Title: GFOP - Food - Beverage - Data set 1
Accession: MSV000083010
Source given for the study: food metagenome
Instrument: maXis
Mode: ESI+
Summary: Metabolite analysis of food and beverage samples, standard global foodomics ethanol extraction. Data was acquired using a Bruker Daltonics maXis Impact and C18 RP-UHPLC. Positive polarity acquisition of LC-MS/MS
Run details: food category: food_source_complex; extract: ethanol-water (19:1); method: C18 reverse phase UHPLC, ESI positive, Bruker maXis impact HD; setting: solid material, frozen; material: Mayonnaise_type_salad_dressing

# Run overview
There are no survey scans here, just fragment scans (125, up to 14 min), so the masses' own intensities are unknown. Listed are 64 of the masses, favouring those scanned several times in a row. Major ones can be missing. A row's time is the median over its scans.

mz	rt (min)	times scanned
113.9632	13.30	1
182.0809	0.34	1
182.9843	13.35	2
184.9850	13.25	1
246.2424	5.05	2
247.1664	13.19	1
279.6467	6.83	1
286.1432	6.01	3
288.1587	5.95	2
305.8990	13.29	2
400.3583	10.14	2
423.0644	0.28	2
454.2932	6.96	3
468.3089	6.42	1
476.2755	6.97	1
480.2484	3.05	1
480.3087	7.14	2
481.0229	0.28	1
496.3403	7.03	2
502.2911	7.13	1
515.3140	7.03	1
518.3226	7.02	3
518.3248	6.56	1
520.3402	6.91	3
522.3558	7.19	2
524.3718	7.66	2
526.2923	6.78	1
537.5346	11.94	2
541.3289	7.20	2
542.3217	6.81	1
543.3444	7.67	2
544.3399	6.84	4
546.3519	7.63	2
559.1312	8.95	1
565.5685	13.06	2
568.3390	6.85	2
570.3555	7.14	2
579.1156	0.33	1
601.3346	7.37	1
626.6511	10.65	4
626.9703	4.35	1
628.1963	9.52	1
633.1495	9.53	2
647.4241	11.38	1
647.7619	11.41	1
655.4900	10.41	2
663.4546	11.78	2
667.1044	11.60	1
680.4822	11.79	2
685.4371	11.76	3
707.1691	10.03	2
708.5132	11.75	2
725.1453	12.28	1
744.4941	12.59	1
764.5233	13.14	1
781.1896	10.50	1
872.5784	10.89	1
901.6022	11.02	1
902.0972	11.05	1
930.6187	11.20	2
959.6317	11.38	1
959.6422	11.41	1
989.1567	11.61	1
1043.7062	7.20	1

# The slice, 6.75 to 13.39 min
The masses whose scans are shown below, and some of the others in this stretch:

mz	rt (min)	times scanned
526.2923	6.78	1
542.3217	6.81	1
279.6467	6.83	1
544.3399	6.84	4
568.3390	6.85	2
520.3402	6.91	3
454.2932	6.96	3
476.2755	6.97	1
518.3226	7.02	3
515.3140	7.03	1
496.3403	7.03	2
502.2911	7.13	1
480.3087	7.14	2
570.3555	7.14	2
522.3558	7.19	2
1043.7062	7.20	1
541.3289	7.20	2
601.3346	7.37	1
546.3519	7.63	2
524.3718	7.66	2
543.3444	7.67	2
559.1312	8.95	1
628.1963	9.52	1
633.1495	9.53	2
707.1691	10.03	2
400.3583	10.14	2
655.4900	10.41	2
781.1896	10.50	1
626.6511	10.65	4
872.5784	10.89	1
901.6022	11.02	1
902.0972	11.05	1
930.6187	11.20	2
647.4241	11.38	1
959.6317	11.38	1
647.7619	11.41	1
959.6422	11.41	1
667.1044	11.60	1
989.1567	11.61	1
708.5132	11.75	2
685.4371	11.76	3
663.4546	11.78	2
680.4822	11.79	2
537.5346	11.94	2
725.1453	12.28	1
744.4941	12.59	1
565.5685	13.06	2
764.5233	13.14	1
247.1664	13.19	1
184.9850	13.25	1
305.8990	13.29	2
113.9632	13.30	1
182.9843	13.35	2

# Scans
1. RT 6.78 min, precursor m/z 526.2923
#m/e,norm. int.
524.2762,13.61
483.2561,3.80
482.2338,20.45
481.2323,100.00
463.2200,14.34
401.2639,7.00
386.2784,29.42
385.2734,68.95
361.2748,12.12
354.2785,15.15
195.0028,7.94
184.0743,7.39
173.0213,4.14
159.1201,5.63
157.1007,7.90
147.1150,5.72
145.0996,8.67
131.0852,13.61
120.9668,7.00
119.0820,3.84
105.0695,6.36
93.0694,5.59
Composition C27H45NO7P+; not identified further. (p = 0.97). Likely class: Glycerophospholipids. A better scan would help confirm this.
Assigned peaks:
- 481.2323: C25H38O7P+ loss of C2H7N
- 385.2734: C25H37O3+ loss of C2H8NO4P
- 361.2748: C26H35N+•
- 354.2785: C24H36NO+ loss of C3H9O6P
- 173.0213: C3H10O6P+
- 157.1007: C12H13+
- 131.0852: C10H11+
- 105.0695: C8H9+
- 93.0694: C7H9+

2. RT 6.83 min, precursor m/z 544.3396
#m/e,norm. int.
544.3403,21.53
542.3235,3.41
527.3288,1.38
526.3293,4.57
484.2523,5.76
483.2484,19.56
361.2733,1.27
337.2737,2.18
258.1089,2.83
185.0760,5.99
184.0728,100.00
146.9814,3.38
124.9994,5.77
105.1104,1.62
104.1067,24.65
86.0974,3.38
Probably LPC 20:4, C28H50NO7P, as [M+H]+. (p = 0.73).
Assigned peaks:
- 544.3403: precursor
- 526.3293: C28H49NO6P+ loss of H2O
- 184.0728: C5H15NO4P+
- 124.9994: C2H6O4P+
- 104.1067: C5H14NO+

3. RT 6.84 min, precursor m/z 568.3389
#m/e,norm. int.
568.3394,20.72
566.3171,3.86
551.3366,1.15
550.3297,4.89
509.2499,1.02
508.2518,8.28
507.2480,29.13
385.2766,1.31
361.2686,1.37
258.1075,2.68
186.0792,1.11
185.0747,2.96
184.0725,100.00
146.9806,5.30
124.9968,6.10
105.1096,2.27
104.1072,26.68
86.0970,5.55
Probably LPC 22:6, C30H50NO7P, as [M+H]+. A better scan would help confirm this. (p = 0.80).
Assigned peaks:
- 568.3394: precursor
- 550.3297: C30H49NO6P+ loss of H2O
- 184.0725: C5H15NO4P+
- 104.1072: C5H14NO+
- 86.0970: C5H12N+

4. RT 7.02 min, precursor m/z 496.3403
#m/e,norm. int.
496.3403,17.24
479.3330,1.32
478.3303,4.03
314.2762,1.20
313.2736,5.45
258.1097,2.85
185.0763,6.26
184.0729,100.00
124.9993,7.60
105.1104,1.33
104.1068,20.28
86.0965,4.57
Lipid: LPC 16:0 (C24H50NO7P, [M+H]+).
Assigned peaks:
- 496.3403: precursor
- 313.2736: C19H37O3+ loss of C5H14NO4P
- 184.0729: C5H15NO4P+
- 124.9993: C2H6O4P+
- 104.1068: C5H14NO+
- 86.0965: C5H12N+

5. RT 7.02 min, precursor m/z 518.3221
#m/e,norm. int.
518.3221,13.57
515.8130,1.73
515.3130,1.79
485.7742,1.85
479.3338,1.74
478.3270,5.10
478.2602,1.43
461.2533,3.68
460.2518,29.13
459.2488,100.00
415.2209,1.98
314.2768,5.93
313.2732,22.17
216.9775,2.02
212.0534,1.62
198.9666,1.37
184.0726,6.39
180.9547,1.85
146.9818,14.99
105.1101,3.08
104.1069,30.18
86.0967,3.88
Comes out with scan 4, and the two masses fit one molecule, C24H50NO7P, as [M+H]+ there and [M+Na]+ here. So this ion is probably C24H50NNaO7P+.

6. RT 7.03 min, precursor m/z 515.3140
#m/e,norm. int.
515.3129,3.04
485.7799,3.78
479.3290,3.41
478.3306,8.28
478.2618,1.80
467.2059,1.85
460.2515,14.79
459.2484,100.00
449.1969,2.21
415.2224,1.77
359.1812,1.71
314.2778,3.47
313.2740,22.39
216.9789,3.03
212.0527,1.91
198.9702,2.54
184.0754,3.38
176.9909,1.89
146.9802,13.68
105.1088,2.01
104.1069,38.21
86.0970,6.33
Neutral losses: C4H8 to 459.2484. Low-mass fragments fit 104.1069 C5H14NO+. Commonly read as 104.1069 (choline), though other structures fit.

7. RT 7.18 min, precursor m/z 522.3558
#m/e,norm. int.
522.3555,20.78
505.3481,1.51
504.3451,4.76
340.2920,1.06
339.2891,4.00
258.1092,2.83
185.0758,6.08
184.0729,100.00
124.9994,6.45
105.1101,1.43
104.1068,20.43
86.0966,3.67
LPC 18:1, C26H52NO7P, [M+H]+; lysophosphatidylcholine by its class-specific fragments.
Assigned peaks:
- 522.3555: precursor
- 504.3451: C26H51NO6P+ loss of H2O
- 339.2891: C21H39O3+ loss of C5H14NO4P
- 184.0729: C5H15NO4P+
- 124.9994: C2H6O4P+
- 104.1068: C5H14NO+

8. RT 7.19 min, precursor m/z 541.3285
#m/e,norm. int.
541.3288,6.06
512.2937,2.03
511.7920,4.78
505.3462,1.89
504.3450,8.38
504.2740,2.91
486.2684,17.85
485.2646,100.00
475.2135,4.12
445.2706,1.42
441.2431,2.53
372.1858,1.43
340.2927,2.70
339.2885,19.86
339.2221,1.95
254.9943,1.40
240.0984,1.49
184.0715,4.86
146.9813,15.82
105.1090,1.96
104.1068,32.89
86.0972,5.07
Neutral losses: C4H8 to 485.2646. Low-mass fragments fit 104.1068 C5H14NO+. Commonly read as 104.1068 (choline), though other structures fit.

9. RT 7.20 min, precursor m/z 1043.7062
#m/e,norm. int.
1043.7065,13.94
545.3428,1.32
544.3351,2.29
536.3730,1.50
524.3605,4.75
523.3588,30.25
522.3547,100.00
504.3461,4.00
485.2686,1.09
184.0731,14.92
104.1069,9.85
Appears at about the same time as scan 7, and together they fit one molecule, C26H52NO7P, as [M+H]+ there and [2M+H]+ here. The ion is then C52H105N2O14P2+.

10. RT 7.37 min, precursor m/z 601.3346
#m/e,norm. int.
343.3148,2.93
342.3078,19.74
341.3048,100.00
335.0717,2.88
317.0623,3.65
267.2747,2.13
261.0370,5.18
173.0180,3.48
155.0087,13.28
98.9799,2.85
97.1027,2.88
Ion formula probably C27H54O12P+. This ion alone may not settle the call. (p = 0.65).
Assigned peaks:
- 341.3048: C21H41O3+
- 261.0370: C6H14O9P+

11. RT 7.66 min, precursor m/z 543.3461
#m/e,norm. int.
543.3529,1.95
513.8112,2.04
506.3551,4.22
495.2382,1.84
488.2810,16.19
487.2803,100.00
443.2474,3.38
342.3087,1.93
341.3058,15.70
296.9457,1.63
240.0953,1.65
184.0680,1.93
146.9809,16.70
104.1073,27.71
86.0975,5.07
Neutral losses: C4H8 to 487.2803. Low-mass fragments fit 104.1073 C5H14NO+. Commonly read as 104.1073 (choline), though other structures fit.

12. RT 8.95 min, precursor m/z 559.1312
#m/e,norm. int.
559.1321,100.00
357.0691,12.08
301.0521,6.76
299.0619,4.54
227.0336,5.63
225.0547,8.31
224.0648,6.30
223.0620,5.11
Reads as siloxane background ion. A better scan would help confirm this. (p = 0.93)

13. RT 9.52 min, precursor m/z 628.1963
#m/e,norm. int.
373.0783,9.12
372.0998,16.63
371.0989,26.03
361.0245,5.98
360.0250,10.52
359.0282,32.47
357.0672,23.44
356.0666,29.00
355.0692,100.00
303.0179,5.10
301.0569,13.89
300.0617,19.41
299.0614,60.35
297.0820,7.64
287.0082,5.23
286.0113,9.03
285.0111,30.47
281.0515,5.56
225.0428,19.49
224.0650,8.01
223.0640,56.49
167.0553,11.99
Reads as siloxane background ion. (p = 0.95)

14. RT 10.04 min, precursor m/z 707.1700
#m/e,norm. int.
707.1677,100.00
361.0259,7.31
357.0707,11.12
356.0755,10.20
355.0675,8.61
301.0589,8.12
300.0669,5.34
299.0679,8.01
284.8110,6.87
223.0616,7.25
Reads as siloxane background ion. A better scan would help confirm this. (p = 0.93)

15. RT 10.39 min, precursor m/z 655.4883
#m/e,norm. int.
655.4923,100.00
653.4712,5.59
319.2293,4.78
Ion formula probably C39H68NaO6+. A better scan would help confirm this.

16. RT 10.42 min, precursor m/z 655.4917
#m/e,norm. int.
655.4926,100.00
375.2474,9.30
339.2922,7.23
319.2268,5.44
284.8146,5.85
Ion formula probably C39H68NaO6+. A better scan would help confirm this.

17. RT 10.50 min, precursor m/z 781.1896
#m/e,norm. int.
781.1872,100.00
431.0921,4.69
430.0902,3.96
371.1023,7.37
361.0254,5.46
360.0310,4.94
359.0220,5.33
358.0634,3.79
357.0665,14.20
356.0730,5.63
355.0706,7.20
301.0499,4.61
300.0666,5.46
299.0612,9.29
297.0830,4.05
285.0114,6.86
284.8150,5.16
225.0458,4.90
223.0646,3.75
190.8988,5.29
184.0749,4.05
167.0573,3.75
Reads as siloxane background ion. A better scan would help confirm this. (p = 0.93)

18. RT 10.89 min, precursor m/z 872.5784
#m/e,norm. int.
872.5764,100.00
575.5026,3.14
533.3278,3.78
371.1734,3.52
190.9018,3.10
Ion formula probably C50H83NO9P+. A better scan would help confirm this.

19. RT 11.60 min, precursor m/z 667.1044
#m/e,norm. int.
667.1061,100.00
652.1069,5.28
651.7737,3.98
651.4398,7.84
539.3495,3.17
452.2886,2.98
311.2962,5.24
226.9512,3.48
Reads as inorganic or metal-containing ion. A better scan would help confirm this. (p = 0.76)

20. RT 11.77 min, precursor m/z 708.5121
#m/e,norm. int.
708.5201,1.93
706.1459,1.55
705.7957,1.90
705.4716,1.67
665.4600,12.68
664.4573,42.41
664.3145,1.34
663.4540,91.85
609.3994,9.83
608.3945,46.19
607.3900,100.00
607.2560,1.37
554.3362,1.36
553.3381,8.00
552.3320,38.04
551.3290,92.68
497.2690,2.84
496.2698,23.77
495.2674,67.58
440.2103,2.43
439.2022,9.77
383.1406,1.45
Ranked ion formulas (unconfirmed): C44H71NO4P+ 0.08.

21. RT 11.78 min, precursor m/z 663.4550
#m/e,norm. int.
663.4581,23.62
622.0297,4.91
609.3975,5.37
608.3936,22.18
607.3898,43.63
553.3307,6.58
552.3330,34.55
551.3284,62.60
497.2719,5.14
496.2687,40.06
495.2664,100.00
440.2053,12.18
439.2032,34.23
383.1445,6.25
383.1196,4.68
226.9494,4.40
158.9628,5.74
Tris(2,4-di-tert-butylphenyl)phosphate, C42H63O4P, [M+H]+, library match (level 2). SMILES CC(C)(C)c1ccc(OP(=O)(Oc2ccc(C(C)(C)C)cc2C(C)(C)C)Oc2ccc(C(C)(C)C)cc2C(C)(C)C)c(C(C)(C)C)c1.
Assigned peaks:
- 663.4581: precursor
- 607.3898: C38H56O4P+ loss of C4H8
- 552.3330: C34H49O4P+•
- 551.3284: C34H48O4P+ loss of C8H16
- 495.2664: C30H40O4P+ loss of C12H24
- 439.2032: C26H32O4P+

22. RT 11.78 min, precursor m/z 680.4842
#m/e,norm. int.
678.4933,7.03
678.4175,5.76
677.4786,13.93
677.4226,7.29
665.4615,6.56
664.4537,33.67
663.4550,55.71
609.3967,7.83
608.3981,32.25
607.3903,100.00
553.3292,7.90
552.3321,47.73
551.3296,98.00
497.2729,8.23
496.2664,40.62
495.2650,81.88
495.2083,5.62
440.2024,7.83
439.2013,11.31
Comes out with scan 21, and the two masses fit one molecule, C42H63O4P, as [M+H]+ there and [M+NH4]+ here. That would make the ion C42H67NO4P+.

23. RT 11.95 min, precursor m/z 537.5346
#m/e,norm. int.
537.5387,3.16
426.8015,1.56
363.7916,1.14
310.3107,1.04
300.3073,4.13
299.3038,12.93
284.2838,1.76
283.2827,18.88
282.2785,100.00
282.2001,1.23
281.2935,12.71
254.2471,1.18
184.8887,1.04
[M+H]+ of C34H68N2O2; a weak lead is N-[2-(hexadecanoylamino)ethyl]hexadecanamide, CCCCCCCCCCCCCCCC(=O)NCCNC(=O)CCCCCCCCCCCCCCC or something close to it. (p = 0.68). Likely class: Fatty Acyls.
Assigned peaks:
- 537.5387: precursor
- 299.3038: C18H39N2O+
- 282.2785: C18H36NO+
- 281.2935: C18H37N2+

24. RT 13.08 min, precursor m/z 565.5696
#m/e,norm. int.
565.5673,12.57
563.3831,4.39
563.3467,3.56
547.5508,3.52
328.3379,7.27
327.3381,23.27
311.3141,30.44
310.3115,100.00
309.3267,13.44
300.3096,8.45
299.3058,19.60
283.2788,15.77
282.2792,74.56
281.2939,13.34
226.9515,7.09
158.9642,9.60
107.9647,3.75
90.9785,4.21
Ion formula probably C36H73N2O2+. A better scan would help confirm this.

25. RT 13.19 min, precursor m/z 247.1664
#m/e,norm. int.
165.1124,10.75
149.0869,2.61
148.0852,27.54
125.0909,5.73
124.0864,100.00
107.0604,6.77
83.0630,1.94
Ion formula probably C12H19N6+. (p = 0.74).
Assigned peaks:
- 165.1124: C8H13N4+ loss of C4H6N2
- 124.0864: C6H10N3+ loss of C6H9N3
- 107.0604: C6H7N2+ loss of C6H12N4

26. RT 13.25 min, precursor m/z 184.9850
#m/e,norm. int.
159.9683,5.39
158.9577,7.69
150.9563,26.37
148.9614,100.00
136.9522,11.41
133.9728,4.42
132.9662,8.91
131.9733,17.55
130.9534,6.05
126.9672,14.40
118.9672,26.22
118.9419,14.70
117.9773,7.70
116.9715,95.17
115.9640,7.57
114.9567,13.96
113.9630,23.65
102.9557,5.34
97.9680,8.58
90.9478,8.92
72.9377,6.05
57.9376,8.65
Reads as inorganic or metal-containing ion. (p = 0.80)

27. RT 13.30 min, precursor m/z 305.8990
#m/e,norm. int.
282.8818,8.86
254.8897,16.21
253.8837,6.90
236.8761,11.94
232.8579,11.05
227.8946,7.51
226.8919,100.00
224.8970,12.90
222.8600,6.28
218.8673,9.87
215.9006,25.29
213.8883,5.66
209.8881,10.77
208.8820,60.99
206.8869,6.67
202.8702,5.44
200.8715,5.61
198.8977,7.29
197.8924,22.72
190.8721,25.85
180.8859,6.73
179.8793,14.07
Reads as inorganic or metal-containing ion. (p = 0.80)

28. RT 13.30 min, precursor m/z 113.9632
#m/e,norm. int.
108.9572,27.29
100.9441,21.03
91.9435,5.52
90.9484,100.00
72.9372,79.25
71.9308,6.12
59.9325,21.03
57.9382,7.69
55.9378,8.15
Reads as inorganic or metal-containing ion. (p = 0.80)

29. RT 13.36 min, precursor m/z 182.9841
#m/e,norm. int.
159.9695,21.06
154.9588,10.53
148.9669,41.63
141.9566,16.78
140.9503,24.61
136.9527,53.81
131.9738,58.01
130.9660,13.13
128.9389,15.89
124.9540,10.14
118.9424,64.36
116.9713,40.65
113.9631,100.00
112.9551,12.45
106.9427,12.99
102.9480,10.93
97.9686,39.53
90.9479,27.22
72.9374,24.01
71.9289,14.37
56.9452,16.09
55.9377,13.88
Reads as inorganic or metal-containing ion. (p = 0.80)

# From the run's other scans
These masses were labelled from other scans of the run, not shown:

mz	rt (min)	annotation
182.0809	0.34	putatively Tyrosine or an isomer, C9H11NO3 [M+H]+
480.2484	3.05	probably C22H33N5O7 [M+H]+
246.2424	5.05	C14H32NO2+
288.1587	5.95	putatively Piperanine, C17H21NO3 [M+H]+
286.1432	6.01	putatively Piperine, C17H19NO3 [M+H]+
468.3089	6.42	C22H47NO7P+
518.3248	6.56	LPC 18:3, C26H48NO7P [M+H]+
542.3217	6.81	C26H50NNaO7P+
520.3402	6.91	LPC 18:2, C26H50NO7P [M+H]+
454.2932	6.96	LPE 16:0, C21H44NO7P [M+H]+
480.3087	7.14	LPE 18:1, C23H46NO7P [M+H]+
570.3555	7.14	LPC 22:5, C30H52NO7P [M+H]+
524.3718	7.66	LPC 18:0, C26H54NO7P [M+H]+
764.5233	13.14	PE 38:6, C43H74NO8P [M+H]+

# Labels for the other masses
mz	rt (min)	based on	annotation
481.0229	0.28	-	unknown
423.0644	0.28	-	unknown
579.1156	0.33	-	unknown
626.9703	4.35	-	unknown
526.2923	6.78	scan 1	probably C27H45NO7P+
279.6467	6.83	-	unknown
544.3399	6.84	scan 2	likely LPC 20:4, C28H50NO7P [M+H]+
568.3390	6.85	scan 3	likely LPC 22:6, C30H50NO7P [M+H]+
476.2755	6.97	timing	probably [M+Na]+ of the molecule that gives 454.2932 (LPE 16:0)
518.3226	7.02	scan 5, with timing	probably [M+Na]+ of the molecule that gives 496.3403 (LPC 16:0)
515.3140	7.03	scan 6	unknown
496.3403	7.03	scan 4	LPC 16:0, C24H50NO7P [M+H]+
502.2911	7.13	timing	probably [M+Na]+ of the molecule that gives 480.3087 (LPE 18:1)
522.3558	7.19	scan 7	LPC 18:1, C26H52NO7P [M+H]+
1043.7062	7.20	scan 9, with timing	probably [2M+H]+ of the molecule that gives 522.3558 (LPC 18:1)
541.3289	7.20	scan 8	unknown
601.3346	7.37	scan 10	tentatively C27H54O12P+
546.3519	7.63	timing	probably [M+Na]+ of the molecule that gives 524.3718 (LPC 18:0)
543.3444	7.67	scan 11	unknown
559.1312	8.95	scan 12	probably a siloxane background ion
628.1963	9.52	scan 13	probably a siloxane background ion
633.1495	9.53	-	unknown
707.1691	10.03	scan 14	probably a siloxane background ion
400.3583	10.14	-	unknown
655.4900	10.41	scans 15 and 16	tentatively C39H68NaO6+
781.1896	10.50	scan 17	probably a siloxane background ion
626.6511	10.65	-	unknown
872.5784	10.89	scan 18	tentatively C50H83NO9P+
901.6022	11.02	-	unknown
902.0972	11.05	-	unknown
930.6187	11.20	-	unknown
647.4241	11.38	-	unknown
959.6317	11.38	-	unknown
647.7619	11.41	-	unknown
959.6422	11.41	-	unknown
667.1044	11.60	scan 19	probably an inorganic or metal-containing ion
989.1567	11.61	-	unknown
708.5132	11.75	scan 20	unknown
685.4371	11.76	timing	probably [M+Na]+ of the molecule that gives 663.4546 (putatively Tris(2,4-di-tert-butylphenyl)phosphate), usually a lab contaminant
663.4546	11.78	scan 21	putatively Tris(2,4-di-tert-butylphenyl)phosphate, C42H63O4P [M+H]+, usually a lab contaminant
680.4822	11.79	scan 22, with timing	probably [M+NH4]+ of the molecule that gives 663.4546 (putatively Tris(2,4-di-tert-butylphenyl)phosphate), usually a lab contaminant
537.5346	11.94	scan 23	tentatively N-[2-(hexadecanoylamino)ethyl]hexadecanamide or an isomer, C34H68N2O2 [M+H]+, usually a lab contaminant
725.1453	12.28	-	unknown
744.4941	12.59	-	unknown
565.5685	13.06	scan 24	tentatively C36H73N2O2+
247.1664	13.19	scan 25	tentatively C12H19N6+
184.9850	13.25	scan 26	probably an inorganic or metal-containing ion
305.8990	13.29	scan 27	probably an inorganic or metal-containing ion
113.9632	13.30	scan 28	probably an inorganic or metal-containing ion
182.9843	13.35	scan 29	probably an inorganic or metal-containing ion

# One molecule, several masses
- At 6.96 min, 2 masses probably come from one molecule, LPE 16:0 (C21H44NO7P): 454.2932 [M+H]+ and 476.2755 [M+Na]+.
- At 7.03 min, 2 masses probably come from one molecule, LPC 16:0 (C24H50NO7P): 496.3403 [M+H]+ and 518.3226 [M+Na]+.
- At 7.14 min, 2 masses probably come from one molecule, LPE 18:1 (C23H46NO7P): 480.3087 [M+H]+ and 502.2911 [M+Na]+.
- At 7.19 min, 2 masses probably come from one molecule, LPC 18:1 (C26H52NO7P): 522.3558 [M+H]+ and 1043.7062 [2M+H]+.
- At 7.66 min, 2 masses probably come from one molecule, LPC 18:0 (C26H54NO7P): 524.3718 [M+H]+ and 546.3519 [M+Na]+.
- At 11.78 min, 3 masses probably come from one molecule, putatively Tris(2,4-di-tert-butylphenyl)phosphate (C42H63O4P), usually a lab contaminant: 663.4546 [M+H]+, 685.4371 [M+Na]+ and 680.4822 [M+NH4]+.